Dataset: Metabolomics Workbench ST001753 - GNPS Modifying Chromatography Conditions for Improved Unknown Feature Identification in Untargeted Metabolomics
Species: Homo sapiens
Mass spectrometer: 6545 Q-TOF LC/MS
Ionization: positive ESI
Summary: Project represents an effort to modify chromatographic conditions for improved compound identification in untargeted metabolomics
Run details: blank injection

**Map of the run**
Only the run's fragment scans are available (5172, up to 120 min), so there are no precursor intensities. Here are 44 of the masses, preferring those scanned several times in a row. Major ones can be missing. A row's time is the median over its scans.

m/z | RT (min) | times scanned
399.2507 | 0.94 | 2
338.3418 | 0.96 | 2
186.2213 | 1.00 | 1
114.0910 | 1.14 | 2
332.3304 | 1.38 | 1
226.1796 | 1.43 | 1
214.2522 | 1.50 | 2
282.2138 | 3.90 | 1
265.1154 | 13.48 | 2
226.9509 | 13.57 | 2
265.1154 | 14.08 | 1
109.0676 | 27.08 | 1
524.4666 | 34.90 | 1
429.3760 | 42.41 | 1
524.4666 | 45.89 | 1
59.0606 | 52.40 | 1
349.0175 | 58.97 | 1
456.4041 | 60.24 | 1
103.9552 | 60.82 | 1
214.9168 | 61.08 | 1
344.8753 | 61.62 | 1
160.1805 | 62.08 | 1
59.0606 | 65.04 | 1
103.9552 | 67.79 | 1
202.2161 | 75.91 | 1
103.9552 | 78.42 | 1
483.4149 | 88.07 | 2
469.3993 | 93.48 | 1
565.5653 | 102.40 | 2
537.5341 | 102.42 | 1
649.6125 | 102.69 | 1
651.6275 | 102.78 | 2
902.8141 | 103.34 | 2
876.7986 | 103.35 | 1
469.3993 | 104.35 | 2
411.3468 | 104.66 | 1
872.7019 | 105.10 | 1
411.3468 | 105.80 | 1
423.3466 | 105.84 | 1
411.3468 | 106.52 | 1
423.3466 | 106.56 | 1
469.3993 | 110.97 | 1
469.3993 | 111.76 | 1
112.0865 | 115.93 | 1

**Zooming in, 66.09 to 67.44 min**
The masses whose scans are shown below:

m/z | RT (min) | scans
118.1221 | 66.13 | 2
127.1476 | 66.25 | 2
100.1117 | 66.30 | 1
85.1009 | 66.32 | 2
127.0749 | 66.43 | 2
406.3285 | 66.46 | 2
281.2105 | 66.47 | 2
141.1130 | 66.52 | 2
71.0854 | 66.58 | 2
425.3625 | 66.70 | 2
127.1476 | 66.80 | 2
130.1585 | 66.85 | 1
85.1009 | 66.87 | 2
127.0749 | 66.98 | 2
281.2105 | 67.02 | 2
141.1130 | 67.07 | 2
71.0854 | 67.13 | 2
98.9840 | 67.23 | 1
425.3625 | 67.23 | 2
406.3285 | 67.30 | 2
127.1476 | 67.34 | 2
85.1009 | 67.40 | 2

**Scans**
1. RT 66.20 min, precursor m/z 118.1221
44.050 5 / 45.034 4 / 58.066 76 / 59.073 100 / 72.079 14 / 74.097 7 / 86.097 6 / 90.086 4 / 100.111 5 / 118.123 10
Likely N,N-Diethylethanolamine, CCN(CC)CCO (C6H15NO, [M+H]+). Class: Organonitrogen compounds.
Possible structures for C6H15NO [M+H]+ (probability): N,N-Diethylethanolamine, CCN(CC)CCO (0.79); not listed (0.21)
Peak assignments: 44.050 = C2H6N+; 45.034 = C2H5O+; 58.066 = C3H8N+; 74.097 = C4H12N+; 86.097 = C5H12N+; 100.111 = C6H14N+; 118.123 = precursor

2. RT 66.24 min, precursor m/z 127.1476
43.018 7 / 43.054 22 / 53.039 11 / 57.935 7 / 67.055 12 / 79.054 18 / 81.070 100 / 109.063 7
Composition C9H19+; not identified further. Some main peaks are unassigned, so the spectrum may be mixed.

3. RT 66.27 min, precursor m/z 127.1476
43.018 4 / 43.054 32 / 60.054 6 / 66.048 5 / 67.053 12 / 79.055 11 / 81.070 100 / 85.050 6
Ion formula probably C9H19+. The call may need more than this one scan. Some main peaks are unassigned, so the spectrum may be mixed.

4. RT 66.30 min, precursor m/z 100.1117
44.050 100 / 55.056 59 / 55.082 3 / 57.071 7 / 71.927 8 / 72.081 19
Ion C6H14N+, likely [M+H]+ of C6H13N; structure open.
Peak assignments: 44.050 = C2H6N+; 57.071 = C4H9+; 72.081 = C4H10N+

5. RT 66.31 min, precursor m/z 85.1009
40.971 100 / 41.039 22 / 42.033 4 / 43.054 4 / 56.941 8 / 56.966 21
Composition C6H13+; not identified further. Some main peaks are unassigned, so the spectrum may be mixed.

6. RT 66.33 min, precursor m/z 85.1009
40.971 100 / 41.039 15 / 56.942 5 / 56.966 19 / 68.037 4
Composition C6H13+; not identified further. Some main peaks are unassigned, so the spectrum may be mixed.

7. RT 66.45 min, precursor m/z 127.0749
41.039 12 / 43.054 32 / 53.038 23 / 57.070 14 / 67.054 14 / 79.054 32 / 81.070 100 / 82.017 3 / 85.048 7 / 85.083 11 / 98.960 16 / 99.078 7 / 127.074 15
Ion C7H11O2+, likely [M+H]+ of C7H10O2; structure open.
Peak assignments: 41.039 = C3H5+; 43.054 = C3H7+; 53.038 = C4H5+; 57.070 = C4H9+; 67.054 = C5H7+; 79.054 = C6H7+; 81.070 = C6H9+

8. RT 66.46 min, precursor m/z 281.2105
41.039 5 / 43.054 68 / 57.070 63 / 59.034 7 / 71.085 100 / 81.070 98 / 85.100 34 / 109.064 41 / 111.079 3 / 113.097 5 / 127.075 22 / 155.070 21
Composition C17H29O3+; not identified further.
Peak assignments: 41.039 = C3H5+; 43.054 = C3H7+; 57.070 = C4H9+; 71.085 = C5H11+; 81.070 = C6H9+; 109.064 = C7H9O+; 113.097 = C7H13O+; 127.075 = C7H11O2+; 155.070 = C8H11O3+

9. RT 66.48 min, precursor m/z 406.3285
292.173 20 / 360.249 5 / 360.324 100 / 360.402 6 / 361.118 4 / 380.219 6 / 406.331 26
Candidate ion formulas, none certain: C25H44NO3+, score 0.53. If right, neutral C25H43NO3, [M+H]+. Losses from the precursor: CH2O2 to 360.324.

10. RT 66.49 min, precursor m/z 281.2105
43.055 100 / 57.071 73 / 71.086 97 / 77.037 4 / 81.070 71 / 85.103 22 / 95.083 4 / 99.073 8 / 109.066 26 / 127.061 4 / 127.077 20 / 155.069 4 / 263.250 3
Composition C17H29O3+; not identified further.
Peak assignments: 43.055 = C3H7+; 57.071 = C4H9+; 71.086 = C5H11+; 81.070 = C6H9+; 109.066 = C7H9O+

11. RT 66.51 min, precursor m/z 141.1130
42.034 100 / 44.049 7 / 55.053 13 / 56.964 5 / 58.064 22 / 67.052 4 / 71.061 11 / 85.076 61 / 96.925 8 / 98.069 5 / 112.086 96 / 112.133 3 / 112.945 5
Level 2: Methenamine | C6H12N4 | [M+H]+ | N12CN3CN(C1)CN(C2)C3 No standard was run, so an isomer is possible. Belongs to Organoheterocyclic compounds / Triazinanes.
Peak assignments: 42.034 = C2H4N+; 44.049 = C2H6N+; 58.064 = C3H8N+; 71.061 = C3H7N2+; 85.076 = C4H9N2+

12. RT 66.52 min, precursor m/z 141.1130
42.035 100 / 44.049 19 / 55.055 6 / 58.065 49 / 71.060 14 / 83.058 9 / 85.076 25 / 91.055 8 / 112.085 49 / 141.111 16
Putatively Methenamine (C6H12N4, [M+H]+): N12CN3CN(C1)CN(C2)C3. Belongs to Organoheterocyclic compounds / Triazinanes.
Peak assignments: 42.035 = C2H4N+; 44.049 = C2H6N+; 58.065 = C3H8N+; 71.060 = C3H7N2+; 85.076 = C4H9N2+

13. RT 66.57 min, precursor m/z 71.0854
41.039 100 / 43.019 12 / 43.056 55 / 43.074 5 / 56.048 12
Composition C5H11+; not identified further. Possibly formed in the source.
Peak assignments: 41.039 = C3H5+

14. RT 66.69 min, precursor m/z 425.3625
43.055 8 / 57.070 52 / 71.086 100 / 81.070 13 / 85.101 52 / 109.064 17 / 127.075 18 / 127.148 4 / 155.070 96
Putatively DINCH (C26H48O4, [M+H]+): CC(C)CCCCCCOC(=O)C1CCCCC1C(=O)OCCCCCCC(C)C.
Peak assignments: 57.070 = C4H9+ (piece *CC(C)C); 71.086 = C5H11+ (piece *CCC(C)C); 81.070 = C6H9+; 85.101 = C6H13+ (piece *CCCC(C)C); 109.064 = C7H9O+; 127.075 = C7H11O2+; 127.148 = C9H19+ (piece *CCCCCCC(C)C); 155.070 = C8H11O3+

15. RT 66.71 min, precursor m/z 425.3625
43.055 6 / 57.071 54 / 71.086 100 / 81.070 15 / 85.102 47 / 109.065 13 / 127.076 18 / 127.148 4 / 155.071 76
DINCH, C26H48O4, [M+H]+, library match (level 2). SMILES CC(C)CCCCCCOC(=O)C1CCCCC1C(=O)OCCCCCCC(C)C Isomers are not excluded.
Peak assignments: 57.071 = C4H9+ (piece *CC(C)C); 71.086 = C5H11+ (piece *CCC(C)C); 81.070 = C6H9+; 85.102 = C6H13+ (piece *CCCC(C)C); 109.065 = C7H9O+; 127.076 = C7H11O2+; 127.148 = C9H19+ (piece *CCCCCCC(C)C); 155.071 = C8H11O3+

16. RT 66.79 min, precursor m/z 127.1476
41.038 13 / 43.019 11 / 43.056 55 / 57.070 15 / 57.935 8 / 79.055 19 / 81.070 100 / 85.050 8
Ion formula probably C9H19+. The call may need more than this one scan. Some main peaks are unassigned, so the spectrum may be mixed.

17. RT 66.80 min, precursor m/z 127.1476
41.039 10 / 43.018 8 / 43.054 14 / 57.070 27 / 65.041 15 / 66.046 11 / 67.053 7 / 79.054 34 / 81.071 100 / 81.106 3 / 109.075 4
Composition C9H19+; not identified further. Some main peaks are unassigned, so the spectrum may be mixed.

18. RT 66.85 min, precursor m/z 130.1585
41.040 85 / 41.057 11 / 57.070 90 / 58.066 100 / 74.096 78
Composition C8H20N+; not identified further. Class: Organonitrogen compounds.
Peak assignments: 41.040 = C3H5+; 57.070 = C4H9+; 58.066 = C3H8N+; 74.096 = C4H12N+

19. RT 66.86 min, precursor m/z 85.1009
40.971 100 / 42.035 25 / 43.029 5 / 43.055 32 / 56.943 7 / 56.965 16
Composition C6H13+; not identified further. Some main peaks are unassigned, so the spectrum may be mixed.

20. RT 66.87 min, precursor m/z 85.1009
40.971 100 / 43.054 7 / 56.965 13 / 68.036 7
Composition C6H13+; not identified further. Some main peaks are unassigned, so the spectrum may be mixed.

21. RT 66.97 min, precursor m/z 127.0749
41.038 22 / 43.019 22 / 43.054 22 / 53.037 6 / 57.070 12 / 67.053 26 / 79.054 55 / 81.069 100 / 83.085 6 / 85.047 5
Composition C7H11O2+; not identified further.
Peak assignments: 41.038 = C3H5+; 43.019 = C2H3O+; 43.054 = C3H7+; 57.070 = C4H9+; 67.053 = C5H7+; 79.054 = C6H7+; 81.069 = C6H9+; 83.085 = C6H11+

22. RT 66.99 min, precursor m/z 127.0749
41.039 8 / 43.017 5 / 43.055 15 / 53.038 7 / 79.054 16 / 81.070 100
Composition C7H11O2+; not identified further.
Peak assignments: 41.039 = C3H5+; 43.017 = C2H3O+; 43.055 = C3H7+; 53.038 = C4H5+; 79.054 = C6H7+; 81.070 = C6H9+

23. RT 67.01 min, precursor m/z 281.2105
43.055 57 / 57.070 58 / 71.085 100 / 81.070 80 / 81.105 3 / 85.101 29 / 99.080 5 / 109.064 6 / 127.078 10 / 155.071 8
Composition C17H29O3+; not identified further.
Peak assignments: 43.055 = C3H7+; 57.070 = C4H9+; 71.085 = C5H11+; 81.070 = C6H9+; 85.101 = C6H13+; 99.080 = C6H11O+; 109.064 = C7H9O+; 155.071 = C8H11O3+

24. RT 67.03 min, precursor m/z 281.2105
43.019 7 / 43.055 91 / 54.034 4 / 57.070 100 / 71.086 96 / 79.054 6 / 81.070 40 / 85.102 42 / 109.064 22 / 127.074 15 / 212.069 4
Composition C17H29O3+; not identified further.
Peak assignments: 43.019 = C2H3O+; 43.055 = C3H7+; 57.070 = C4H9+; 71.086 = C5H11+; 79.054 = C6H7+; 81.070 = C6H9+; 85.102 = C6H13+; 109.064 = C7H9O+

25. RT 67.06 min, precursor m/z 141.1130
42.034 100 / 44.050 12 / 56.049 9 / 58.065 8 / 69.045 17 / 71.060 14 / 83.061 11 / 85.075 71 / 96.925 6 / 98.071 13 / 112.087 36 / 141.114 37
Putatively Methenamine (C6H12N4, [M+H]+): C1N2CN3CN1CN(C3)C2. Compound class: Organoheterocyclic compounds > Triazinanes.
Peak assignments: 42.034 = C2H4N+; 44.050 = C2H6N+; 58.065 = C3H8N+; 69.045 = C3H5N2+; 71.060 = C3H7N2+; 83.061 = C4H7N2+; 85.075 = C4H9N2+; 98.071 = C4H8N3+; 112.087 = C5H10N3+; 141.114 = precursor

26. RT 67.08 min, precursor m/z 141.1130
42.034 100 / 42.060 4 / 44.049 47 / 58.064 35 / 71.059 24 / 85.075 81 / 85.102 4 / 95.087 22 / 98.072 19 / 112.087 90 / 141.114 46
Methenamine, C6H12N4, [M+H]+, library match (level 2). SMILES C1N2CN3CN1CN(C2)C3 A positional isomer or stereoisomer could give the same spectrum. Class: Organoheterocyclic compounds / Triazinanes.
Peak assignments: 42.034 = C2H4N+; 44.049 = C2H6N+; 85.075 = C4H9N2+; 98.072 = C4H8N3+; 112.087 = C5H10N3+; 141.114 = precursor

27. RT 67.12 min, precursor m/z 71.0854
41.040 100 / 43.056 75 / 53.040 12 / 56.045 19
Composition C5H11+; not identified further. This scan alone may not settle the call. Some main peaks are unassigned, so the spectrum may be mixed.

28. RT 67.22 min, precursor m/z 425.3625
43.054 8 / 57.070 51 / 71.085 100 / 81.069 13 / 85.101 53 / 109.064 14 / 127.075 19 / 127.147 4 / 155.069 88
C26H48O4, seen as [M+H]+. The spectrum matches DINCH, CC(C)CCCCCCOC(=O)C1CCCCC1C(=O)OCCCCCCC(C)C (MSI level 2).
Peak assignments: 57.070 = C4H9+ (piece *CC(C)C); 71.085 = C5H11+ (piece *CCC(C)C); 81.069 = C6H9+; 85.101 = C6H13+ (piece *CCCC(C)C); 109.064 = C7H9O+; 127.075 = C7H11O2+; 155.069 = C8H11O3+

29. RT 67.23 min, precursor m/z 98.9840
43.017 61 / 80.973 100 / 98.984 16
Losses from the precursor: H2O to 80.973.

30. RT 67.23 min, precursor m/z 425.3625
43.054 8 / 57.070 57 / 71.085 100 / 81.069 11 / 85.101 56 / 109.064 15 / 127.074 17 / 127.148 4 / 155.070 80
[M+H]+ of DINCH (C26H48O4); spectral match. CC(C)CCCCCCOC(=O)C1CCCCC1C(=O)OCCCCCCC(C)C Stereochemistry is not determined.
Peak assignments: 57.070 = C4H9+ (piece *CC(C)C); 71.085 = C5H11+ (piece *CCC(C)C); 81.069 = C6H9+; 85.101 = C6H13+ (piece *CCCC(C)C); 109.064 = C7H9O+; 127.074 = C7H11O2+; 127.148 = C9H19+ (piece *CCCCCCC(C)C); 155.070 = C8H11O3+

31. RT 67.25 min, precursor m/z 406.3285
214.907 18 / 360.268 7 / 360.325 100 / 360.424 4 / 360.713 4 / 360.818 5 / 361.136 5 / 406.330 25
Candidate ion formulas, none certain: C25H44NO3+, score 0.44. Losses from the precursor: CH2O2 to 360.325.

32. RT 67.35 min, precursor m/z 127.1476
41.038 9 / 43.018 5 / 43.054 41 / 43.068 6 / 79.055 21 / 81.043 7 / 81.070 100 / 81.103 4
Ion formula probably C9H19+. The call may need more than this one scan. Some main peaks are unassigned, so the spectrum may be mixed.

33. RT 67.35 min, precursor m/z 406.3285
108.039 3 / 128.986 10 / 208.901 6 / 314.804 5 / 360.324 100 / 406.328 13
Candidate ion formulas, none certain: C25H44NO3+, score 0.46. Losses from the precursor: CH2O2 to 360.324.

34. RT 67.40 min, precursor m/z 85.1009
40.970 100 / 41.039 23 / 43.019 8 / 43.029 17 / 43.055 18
Composition C6H13+; not identified further. Some main peaks are unassigned, so the spectrum may be mixed.

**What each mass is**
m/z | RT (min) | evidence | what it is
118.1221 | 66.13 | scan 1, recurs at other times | likely N,N-Diethylethanolamine, C6H15NO [M+H]+, usually a lab contaminant (perhaps background, or a peak's tail)
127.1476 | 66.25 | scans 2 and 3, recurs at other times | probably C9H19+ (the spectrum may be mixed) (perhaps background, or a peak's tail)
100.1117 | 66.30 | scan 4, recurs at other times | probably C6H13N [M+H]+ (perhaps background, or a peak's tail)
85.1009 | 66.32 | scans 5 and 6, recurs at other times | probably C6H13+ (the spectrum may be mixed) (perhaps background, or a peak's tail)
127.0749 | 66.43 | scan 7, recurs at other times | probably C7H10O2 [M+H]+ (perhaps background, or a peak's tail)
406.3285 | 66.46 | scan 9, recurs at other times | not assigned (perhaps background, or a peak's tail)
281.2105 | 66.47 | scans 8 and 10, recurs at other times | C17H29O3+ (perhaps background, or a peak's tail)
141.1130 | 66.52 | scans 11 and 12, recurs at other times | putatively Methenamine, C6H12N4 [M+H]+, usually a lab contaminant (perhaps background, or a peak's tail)
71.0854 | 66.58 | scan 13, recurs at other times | probably C5H11+ (perhaps background, or a peak's tail)
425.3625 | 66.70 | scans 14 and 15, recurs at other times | putatively DINCH, C26H48O4 [M+H]+, usually a lab contaminant (perhaps background, or a peak's tail)
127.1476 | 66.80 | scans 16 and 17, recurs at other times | tentatively C9H19+ (the spectrum may be mixed) (perhaps background, or a peak's tail)
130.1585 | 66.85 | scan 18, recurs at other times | C8H20N+ (perhaps background, or a peak's tail)
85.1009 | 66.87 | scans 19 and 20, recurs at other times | probably C6H13+ (the spectrum may be mixed) (perhaps background, or a peak's tail)
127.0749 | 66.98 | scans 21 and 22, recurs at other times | C7H11O2+ (perhaps background, or a peak's tail)
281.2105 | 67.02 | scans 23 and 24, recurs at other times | C17H29O3+ (perhaps background, or a peak's tail)
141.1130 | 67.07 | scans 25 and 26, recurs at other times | putatively Methenamine, C6H12N4 [M+H]+, usually a lab contaminant (perhaps background, or a peak's tail)
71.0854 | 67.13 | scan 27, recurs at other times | probably C5H11+ (the spectrum may be mixed) (perhaps background, or a peak's tail)
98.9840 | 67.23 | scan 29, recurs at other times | not assigned (perhaps background, or a peak's tail)
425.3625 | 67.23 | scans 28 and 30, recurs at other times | putatively DINCH, C26H48O4 [M+H]+, usually a lab contaminant (perhaps background, or a peak's tail)
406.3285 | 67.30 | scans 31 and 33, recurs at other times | not assigned (perhaps background, or a peak's tail)
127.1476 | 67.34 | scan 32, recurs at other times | tentatively C9H19+ (the spectrum may be mixed) (perhaps background, or a peak's tail)
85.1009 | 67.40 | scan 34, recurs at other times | probably C6H13+ (the spectrum may be mixed) (perhaps background, or a peak's tail)